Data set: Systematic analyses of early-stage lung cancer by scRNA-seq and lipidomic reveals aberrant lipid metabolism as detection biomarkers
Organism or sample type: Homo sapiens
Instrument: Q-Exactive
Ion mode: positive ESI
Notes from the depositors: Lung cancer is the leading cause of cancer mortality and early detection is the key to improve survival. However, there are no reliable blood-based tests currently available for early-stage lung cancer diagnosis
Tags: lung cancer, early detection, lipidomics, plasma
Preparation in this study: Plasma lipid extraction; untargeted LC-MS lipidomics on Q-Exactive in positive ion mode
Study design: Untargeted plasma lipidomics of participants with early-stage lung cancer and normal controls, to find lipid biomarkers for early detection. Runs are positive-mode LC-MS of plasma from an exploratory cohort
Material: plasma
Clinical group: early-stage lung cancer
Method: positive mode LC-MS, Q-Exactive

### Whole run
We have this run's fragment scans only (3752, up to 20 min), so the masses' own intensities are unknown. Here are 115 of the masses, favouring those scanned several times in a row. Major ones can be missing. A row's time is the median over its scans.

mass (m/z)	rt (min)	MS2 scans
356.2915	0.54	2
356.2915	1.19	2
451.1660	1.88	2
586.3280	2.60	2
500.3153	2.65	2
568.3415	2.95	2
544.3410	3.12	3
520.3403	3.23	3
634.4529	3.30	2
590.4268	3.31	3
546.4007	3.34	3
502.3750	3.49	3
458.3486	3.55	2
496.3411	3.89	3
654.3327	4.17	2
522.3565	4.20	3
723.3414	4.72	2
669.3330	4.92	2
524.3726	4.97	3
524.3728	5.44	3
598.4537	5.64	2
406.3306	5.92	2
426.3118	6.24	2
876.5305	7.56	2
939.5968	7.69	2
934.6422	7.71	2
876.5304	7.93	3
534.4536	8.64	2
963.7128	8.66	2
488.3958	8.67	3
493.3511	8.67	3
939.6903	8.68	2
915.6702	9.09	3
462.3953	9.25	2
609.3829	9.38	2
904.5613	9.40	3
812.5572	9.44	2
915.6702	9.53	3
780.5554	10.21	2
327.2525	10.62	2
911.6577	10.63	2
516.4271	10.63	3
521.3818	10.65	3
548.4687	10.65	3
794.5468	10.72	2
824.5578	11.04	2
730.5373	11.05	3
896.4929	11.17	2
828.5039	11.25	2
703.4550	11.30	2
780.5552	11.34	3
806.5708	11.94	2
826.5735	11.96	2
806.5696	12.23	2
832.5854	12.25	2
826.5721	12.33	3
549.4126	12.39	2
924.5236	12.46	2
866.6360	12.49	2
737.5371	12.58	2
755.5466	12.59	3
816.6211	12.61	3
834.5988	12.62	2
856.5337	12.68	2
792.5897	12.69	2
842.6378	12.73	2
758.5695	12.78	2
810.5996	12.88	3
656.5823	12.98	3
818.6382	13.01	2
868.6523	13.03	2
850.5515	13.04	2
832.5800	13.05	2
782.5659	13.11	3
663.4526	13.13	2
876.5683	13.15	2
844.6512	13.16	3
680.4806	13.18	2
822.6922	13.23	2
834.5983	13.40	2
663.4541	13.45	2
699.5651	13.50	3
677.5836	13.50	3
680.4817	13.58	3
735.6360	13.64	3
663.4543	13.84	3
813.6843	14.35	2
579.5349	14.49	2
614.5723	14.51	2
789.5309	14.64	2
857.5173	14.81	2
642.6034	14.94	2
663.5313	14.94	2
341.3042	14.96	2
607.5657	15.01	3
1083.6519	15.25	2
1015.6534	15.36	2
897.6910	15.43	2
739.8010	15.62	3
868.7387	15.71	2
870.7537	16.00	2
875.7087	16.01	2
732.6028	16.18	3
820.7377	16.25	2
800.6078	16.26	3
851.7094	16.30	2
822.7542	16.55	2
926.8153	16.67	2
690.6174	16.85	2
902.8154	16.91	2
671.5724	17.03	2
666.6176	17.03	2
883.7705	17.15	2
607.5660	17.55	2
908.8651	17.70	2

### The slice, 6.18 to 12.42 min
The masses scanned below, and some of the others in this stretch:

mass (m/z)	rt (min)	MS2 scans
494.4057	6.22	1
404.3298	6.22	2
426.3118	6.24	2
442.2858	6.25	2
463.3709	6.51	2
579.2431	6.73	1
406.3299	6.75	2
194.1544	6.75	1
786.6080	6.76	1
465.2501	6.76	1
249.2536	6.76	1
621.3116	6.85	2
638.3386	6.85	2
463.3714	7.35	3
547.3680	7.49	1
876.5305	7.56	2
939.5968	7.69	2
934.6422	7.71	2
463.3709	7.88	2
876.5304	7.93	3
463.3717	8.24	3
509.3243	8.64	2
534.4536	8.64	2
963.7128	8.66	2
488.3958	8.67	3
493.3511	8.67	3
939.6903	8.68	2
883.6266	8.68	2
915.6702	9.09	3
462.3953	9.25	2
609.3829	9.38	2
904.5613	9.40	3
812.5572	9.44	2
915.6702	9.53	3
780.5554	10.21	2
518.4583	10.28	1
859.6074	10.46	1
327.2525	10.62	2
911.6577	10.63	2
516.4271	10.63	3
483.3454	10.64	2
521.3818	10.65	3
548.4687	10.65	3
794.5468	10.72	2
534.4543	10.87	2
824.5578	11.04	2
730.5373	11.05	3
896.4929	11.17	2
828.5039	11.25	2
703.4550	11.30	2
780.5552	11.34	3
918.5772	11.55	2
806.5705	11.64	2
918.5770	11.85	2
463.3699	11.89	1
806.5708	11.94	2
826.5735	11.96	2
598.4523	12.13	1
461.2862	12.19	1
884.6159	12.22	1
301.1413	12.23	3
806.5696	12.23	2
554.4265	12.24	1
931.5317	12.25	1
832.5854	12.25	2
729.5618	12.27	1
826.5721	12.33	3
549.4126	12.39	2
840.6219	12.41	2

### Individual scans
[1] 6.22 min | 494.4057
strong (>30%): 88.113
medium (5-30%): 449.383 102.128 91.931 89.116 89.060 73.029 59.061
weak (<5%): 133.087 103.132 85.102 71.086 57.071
Fragments with one fitting formula: 102.128 C6H16N+, 89.060 C4H9O2+, 88.113 C5H14N+, 73.029 C3H5O2+, 59.061 C2H7N2+. Tentative formulas, best first: C26H56NO7+ 0.33. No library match.

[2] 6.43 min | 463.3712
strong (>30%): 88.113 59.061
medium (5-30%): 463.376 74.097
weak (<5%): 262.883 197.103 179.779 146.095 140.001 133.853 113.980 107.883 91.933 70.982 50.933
Fragments with one fitting formula: 88.113 C5H14N+, 74.097 C4H12N+, 59.061 C2H7N2+. Tentative formulas, best first: C31H47N2O+ 0.10. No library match.

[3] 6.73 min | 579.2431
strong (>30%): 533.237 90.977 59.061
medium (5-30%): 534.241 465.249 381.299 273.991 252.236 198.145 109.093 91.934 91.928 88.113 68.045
Neutral losses: CH2O2 to 533.237. Fragments with one fitting formula: 88.113 C5H14N+, 59.061 C2H7N2+. Formula: undetermined. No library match.

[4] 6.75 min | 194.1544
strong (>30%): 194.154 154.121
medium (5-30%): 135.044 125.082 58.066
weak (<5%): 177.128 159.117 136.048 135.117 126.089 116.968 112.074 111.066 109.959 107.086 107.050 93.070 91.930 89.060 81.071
Ion formula C12H20NO+; adduct and structure open. This scan alone may not settle the call.

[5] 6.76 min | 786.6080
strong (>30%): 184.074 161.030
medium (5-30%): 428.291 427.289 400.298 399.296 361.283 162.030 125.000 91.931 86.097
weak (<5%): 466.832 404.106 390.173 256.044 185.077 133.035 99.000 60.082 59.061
Tentative composition C44H85NO8P+. Class: Glycerophospholipids.
Fragment ions:
  86.097 = C5H12N+
  125.000 = C2H6O4P+
  184.074 = C5H15NO4P+

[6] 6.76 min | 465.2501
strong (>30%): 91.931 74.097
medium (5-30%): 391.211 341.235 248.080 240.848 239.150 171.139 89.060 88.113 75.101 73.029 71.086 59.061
Fragments with one fitting formula: 89.060 C4H9O2+, 88.113 C5H14N+, 74.097 C4H12N+, 73.029 C3H5O2+, 71.086 C5H11+, 59.061 C2H7N2+. Formula: undetermined. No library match.

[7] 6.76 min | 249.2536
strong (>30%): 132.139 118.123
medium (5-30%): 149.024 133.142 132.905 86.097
Fragments with one fitting formula: 132.139 C7H18NO+, 118.123 C6H16NO+. Formula: undetermined. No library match.

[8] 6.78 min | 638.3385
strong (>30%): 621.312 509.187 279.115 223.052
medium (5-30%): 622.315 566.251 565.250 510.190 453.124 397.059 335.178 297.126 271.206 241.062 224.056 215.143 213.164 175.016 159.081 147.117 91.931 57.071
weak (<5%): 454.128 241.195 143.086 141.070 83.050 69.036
Tentatively CC(C)(C)c1ccc(OP2OCC3(CO2)COP(=O)(Oc2ccc(C(C)(C)C)cc2C(C)(C)C)OC3)c(C(C)(C)C)c1 (C33H50O7P2, [M+NH4]+).
Fragment ions:
  57.071 = C4H9+
  141.070 = C11H9+
  147.117 = C11H15+
  159.081 = C11H11O+
  175.016 = C6H8O4P+
  213.164 = C16H21+
  215.143 = C15H19O+
  241.062 = C11H14O4P+
  271.206 = C19H27O+
  397.059 = C17H19O7P2+
  453.124 = C21H27O7P2+ (C12H27N lost)
  509.187 = C25H35O7P2+ (C8H19N lost)
  565.250 = C29H43O7P2+ (C4H11N lost)
  621.312 = C33H51O7P2+ (NH3 lost)
Possible structures for C33H50O7P2 [M+NH4]+ (probability):
  CC(C)(C)c1ccc(OP2OCC3(CO2)COP(=O)(Oc2ccc(C(C)(C)C)cc2C(C)(C)C)OC3)c(C(C)(C)C)c1: 0.55
  other: 0.45

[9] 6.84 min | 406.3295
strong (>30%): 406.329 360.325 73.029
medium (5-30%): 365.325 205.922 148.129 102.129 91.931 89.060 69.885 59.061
Tentative composition C23H45NNaO3+. This ion alone may not settle the call.
Fragment ions:
  73.029 = C3H5O2+
  102.129 = C6H16N+
  360.325 = C22H43NNaO+ (CH2O2 lost)
  406.329 = C23H45NNaO3+ (precursor)

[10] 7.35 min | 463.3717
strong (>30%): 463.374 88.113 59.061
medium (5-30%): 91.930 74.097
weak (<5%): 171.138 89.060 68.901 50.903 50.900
Tentative composition C27H52NaO4+. This ion alone may not settle the call. Much of the strong signal is not assigned to this ion.

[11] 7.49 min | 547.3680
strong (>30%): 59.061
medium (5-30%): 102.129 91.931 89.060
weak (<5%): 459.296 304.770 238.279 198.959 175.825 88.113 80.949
Fragments with one fitting formula: 102.129 C6H16N+, 89.060 C4H9O2+, 59.061 C2H7N2+. Formula: undetermined. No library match.

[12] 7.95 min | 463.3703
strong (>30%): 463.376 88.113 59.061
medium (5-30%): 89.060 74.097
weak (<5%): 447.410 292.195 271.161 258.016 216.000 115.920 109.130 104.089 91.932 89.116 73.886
Fragments with one fitting formula: 89.060 C4H9O2+, 88.113 C5H14N+, 74.097 C4H12N+, 59.061 C2H7N2+. Tentative formulas, best first: C31H47N2O+ 0.16. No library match.

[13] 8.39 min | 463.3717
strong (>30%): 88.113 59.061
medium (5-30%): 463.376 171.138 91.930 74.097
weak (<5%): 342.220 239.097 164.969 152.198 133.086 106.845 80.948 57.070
Tentative composition C27H52NaO4+. This ion alone may not settle the call. Much of the strong signal is not assigned to this ion.

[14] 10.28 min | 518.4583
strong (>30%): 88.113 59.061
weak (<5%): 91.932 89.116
Formula only (level 4): C31H56FN5, [M+H]+.
Fragment ions:
  59.061 = C2H7N2+
  88.113 = C5H14N+

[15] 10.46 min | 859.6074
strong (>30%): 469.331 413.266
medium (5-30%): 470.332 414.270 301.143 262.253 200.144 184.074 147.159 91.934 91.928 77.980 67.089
C52H84NaO8+; most likely C26H42O4 as [2M+Na]+. No structure assigned. Class: Benzene and substituted derivatives. This ion alone may not settle the call.
Fragment ions:
  413.266 = C24H38NaO4+

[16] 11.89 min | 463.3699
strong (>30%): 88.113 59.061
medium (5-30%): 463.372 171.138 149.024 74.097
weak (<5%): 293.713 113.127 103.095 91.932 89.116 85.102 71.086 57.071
Fragments with one fitting formula: 88.113 C5H14N+, 74.097 C4H12N+, 59.061 C2H7N2+. Formula: undetermined. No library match.

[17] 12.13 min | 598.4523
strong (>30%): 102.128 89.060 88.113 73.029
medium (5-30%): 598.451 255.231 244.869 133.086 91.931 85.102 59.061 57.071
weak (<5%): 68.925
Fragments with one fitting formula: 102.128 C6H16N+, 89.060 C4H9O2+, 88.113 C5H14N+, 85.102 C6H13+, 73.029 C3H5O2+, 59.061 C2H7N2+, 57.071 C4H9+. Formula: undetermined. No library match.

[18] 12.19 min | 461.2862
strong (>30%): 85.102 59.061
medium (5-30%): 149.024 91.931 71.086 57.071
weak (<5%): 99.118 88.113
Fragments with one fitting formula: 85.102 C6H13+, 71.086 C5H11+, 59.061 C2H7N2+, 57.071 C4H9+. Tentative formulas, best first: C22H41N2O8+ 0.18. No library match.

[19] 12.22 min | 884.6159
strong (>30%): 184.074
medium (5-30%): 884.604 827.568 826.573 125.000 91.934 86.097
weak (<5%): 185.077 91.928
phosphatidylcholine; PC 44:9; C52H86NO8P; [M+H]+.
Fragment ions:
  86.097 = C5H12N+
  125.000 = C2H6O4P+
  184.074 = C5H15NO4P+
  826.573 = C49H81NO7P+ (C3H6O lost)
  827.568 = C49H80O8P+ (C3H7N lost)

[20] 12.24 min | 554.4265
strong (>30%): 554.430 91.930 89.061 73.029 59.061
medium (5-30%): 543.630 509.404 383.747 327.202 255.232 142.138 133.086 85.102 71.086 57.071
Tentative composition C28H60NO9+. The call may need more than this one scan.
Fragment ions:
  57.071 = C4H9+
  71.086 = C5H11+
  73.029 = C3H5O2+
  85.102 = C6H13+
  89.061 = C4H9O2+
  133.086 = C6H13O3+
  255.232 = C16H31O2+
  327.202 = C14H31O8+
  509.404 = C27H57O8+ (CH3NO lost)
  554.430 = C28H60NO9+ (precursor)
Possible structures for C28H56O9 [M+NH4]+ (probability):
  CCCCCCCCCCCCOCCOCCOCCOCCOCCOCCOCCOC(C)=O: 0.21
  other: 0.79

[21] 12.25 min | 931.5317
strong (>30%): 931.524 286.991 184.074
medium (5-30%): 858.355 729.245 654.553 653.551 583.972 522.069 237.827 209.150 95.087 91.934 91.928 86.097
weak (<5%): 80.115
Fragments with one fitting formula: 95.087 C7H11+, 86.097 C5H12N+. Formula: undetermined. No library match.

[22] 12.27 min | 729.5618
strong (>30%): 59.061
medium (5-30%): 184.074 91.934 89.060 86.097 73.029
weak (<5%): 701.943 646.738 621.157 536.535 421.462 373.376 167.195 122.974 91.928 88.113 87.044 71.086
Fragments with one fitting formula: 89.060 C4H9O2+, 86.097 C5H12N+, 73.029 C3H5O2+, 59.061 C2H7N2+. Formula: undetermined. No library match.

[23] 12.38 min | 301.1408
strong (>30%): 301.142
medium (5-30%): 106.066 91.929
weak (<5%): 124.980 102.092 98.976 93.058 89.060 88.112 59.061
Fragments with one fitting formula: 106.066 C7H8N+, 89.060 C4H9O2+, 88.112 C5H14N+, 59.061 C2H7N2+. Formula: undetermined. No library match.

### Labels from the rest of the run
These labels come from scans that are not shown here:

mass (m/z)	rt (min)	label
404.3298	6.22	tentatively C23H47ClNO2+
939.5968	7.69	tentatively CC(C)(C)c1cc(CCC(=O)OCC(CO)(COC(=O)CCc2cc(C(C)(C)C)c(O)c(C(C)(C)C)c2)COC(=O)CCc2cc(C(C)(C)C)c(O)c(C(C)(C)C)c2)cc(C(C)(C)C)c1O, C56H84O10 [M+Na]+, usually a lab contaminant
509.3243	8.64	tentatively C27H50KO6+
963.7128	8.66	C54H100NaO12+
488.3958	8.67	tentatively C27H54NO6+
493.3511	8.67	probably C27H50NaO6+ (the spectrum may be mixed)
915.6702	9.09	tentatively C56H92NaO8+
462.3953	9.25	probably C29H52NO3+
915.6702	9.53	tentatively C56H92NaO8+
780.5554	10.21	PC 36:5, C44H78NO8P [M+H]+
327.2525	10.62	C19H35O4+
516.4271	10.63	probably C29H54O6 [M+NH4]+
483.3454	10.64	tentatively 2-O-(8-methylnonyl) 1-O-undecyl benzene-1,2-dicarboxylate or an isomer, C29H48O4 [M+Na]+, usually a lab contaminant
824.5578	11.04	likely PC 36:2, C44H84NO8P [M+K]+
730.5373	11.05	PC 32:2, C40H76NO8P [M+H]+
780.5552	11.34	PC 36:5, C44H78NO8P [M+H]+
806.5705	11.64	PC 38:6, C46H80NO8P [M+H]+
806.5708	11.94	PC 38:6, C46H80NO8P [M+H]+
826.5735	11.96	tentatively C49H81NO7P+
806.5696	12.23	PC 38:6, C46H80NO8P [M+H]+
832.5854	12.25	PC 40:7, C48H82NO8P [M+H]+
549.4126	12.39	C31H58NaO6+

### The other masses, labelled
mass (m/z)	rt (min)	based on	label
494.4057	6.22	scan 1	unlabelled
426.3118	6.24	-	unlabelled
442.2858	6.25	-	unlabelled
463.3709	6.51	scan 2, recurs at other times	unlabelled (perhaps background, or a peak's tail)
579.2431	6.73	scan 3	unlabelled
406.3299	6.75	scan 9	tentatively C23H45NNaO3+
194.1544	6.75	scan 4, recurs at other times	probably C12H20NO+ (perhaps background, or a peak's tail)
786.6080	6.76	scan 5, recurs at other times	tentatively C44H85NO8P+ (perhaps background, or a peak's tail)
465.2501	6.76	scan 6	unlabelled
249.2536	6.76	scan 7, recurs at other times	unlabelled (perhaps background, or a peak's tail)
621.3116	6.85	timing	probably [M+H]+ of the molecule that gives 638.3386 (C33H50O7P2), usually a lab contaminant
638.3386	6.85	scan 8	tentatively CC(C)(C)c1ccc(OP2OCC3(CO2)COP(=O)(Oc2ccc(C(C)(C)C)cc2C(C)(C)C)OC3)c(C(C)(C)C)c1, C33H50O7P2 [M+NH4]+, usually a lab contaminant
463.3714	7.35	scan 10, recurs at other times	tentatively C27H52NaO4+ (the spectrum may be mixed) (perhaps background, or a peak's tail)
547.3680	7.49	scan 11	unlabelled
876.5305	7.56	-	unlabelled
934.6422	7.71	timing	probably [M+NH4]+ of the molecule that gives 939.5968 (C56H84O10), usually a lab contaminant
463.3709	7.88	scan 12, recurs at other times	unlabelled (perhaps background, or a peak's tail)
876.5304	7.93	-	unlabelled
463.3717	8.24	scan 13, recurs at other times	tentatively C27H52NaO4+ (the spectrum may be mixed) (perhaps background, or a peak's tail)
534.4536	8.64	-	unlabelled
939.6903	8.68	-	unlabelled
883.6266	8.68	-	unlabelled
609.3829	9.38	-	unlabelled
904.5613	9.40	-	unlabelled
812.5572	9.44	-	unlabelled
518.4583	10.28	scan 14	probably C31H56FN5 [M+H]+
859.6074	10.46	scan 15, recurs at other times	probably C26H42O4 [2M+Na]+ (perhaps background, or a peak's tail)
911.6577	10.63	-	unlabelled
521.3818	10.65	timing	probably [M+Na]+ of the molecule that gives 516.4271 (C29H54O6)
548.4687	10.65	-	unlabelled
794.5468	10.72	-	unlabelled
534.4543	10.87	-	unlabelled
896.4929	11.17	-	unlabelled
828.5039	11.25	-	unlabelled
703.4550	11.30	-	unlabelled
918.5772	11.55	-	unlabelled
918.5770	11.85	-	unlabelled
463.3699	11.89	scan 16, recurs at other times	unlabelled (perhaps background, or a peak's tail)
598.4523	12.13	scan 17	unlabelled
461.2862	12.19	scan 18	unlabelled
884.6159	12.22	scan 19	PC 44:9, C52H86NO8P [M+H]+
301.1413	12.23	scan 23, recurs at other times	unlabelled (perhaps background, or a peak's tail)
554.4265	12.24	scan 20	tentatively C28H60NO9+
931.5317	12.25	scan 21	unlabelled
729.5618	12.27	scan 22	unlabelled
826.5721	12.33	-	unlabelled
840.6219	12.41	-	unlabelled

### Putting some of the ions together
- At 6.85 min, 2 masses probably come from one molecule, tentatively CC(C)(C)c1ccc(OP2OCC3(CO2)COP(=O)(Oc2ccc(C(C)(C)C)cc2C(C)(C)C)OC3)c(C(C)(C)C)c1 (C33H50O7P2), usually a lab contaminant: 638.3386 [M+NH4]+ and 621.3116 [M+H]+.
- At 7.69 min, 2 masses probably come from one molecule, tentatively CC(C)(C)c1cc(CCC(=O)OCC(CO)(COC(=O)CCc2cc(C(C)(C)C)c(O)c(C(C)(C)C)c2)COC(=O)CCc2cc(C(C)(C)C)c(O)c(C(C)(C)C)c2)cc(C(C)(C)C)c1O (C56H84O10), usually a lab contaminant: 939.5968 [M+Na]+ and 934.6422 [M+NH4]+.
- At 10.63 min, 2 masses probably come from one molecule, C29H54O6: 516.4271 [M+NH4]+ and 521.3818 [M+Na]+.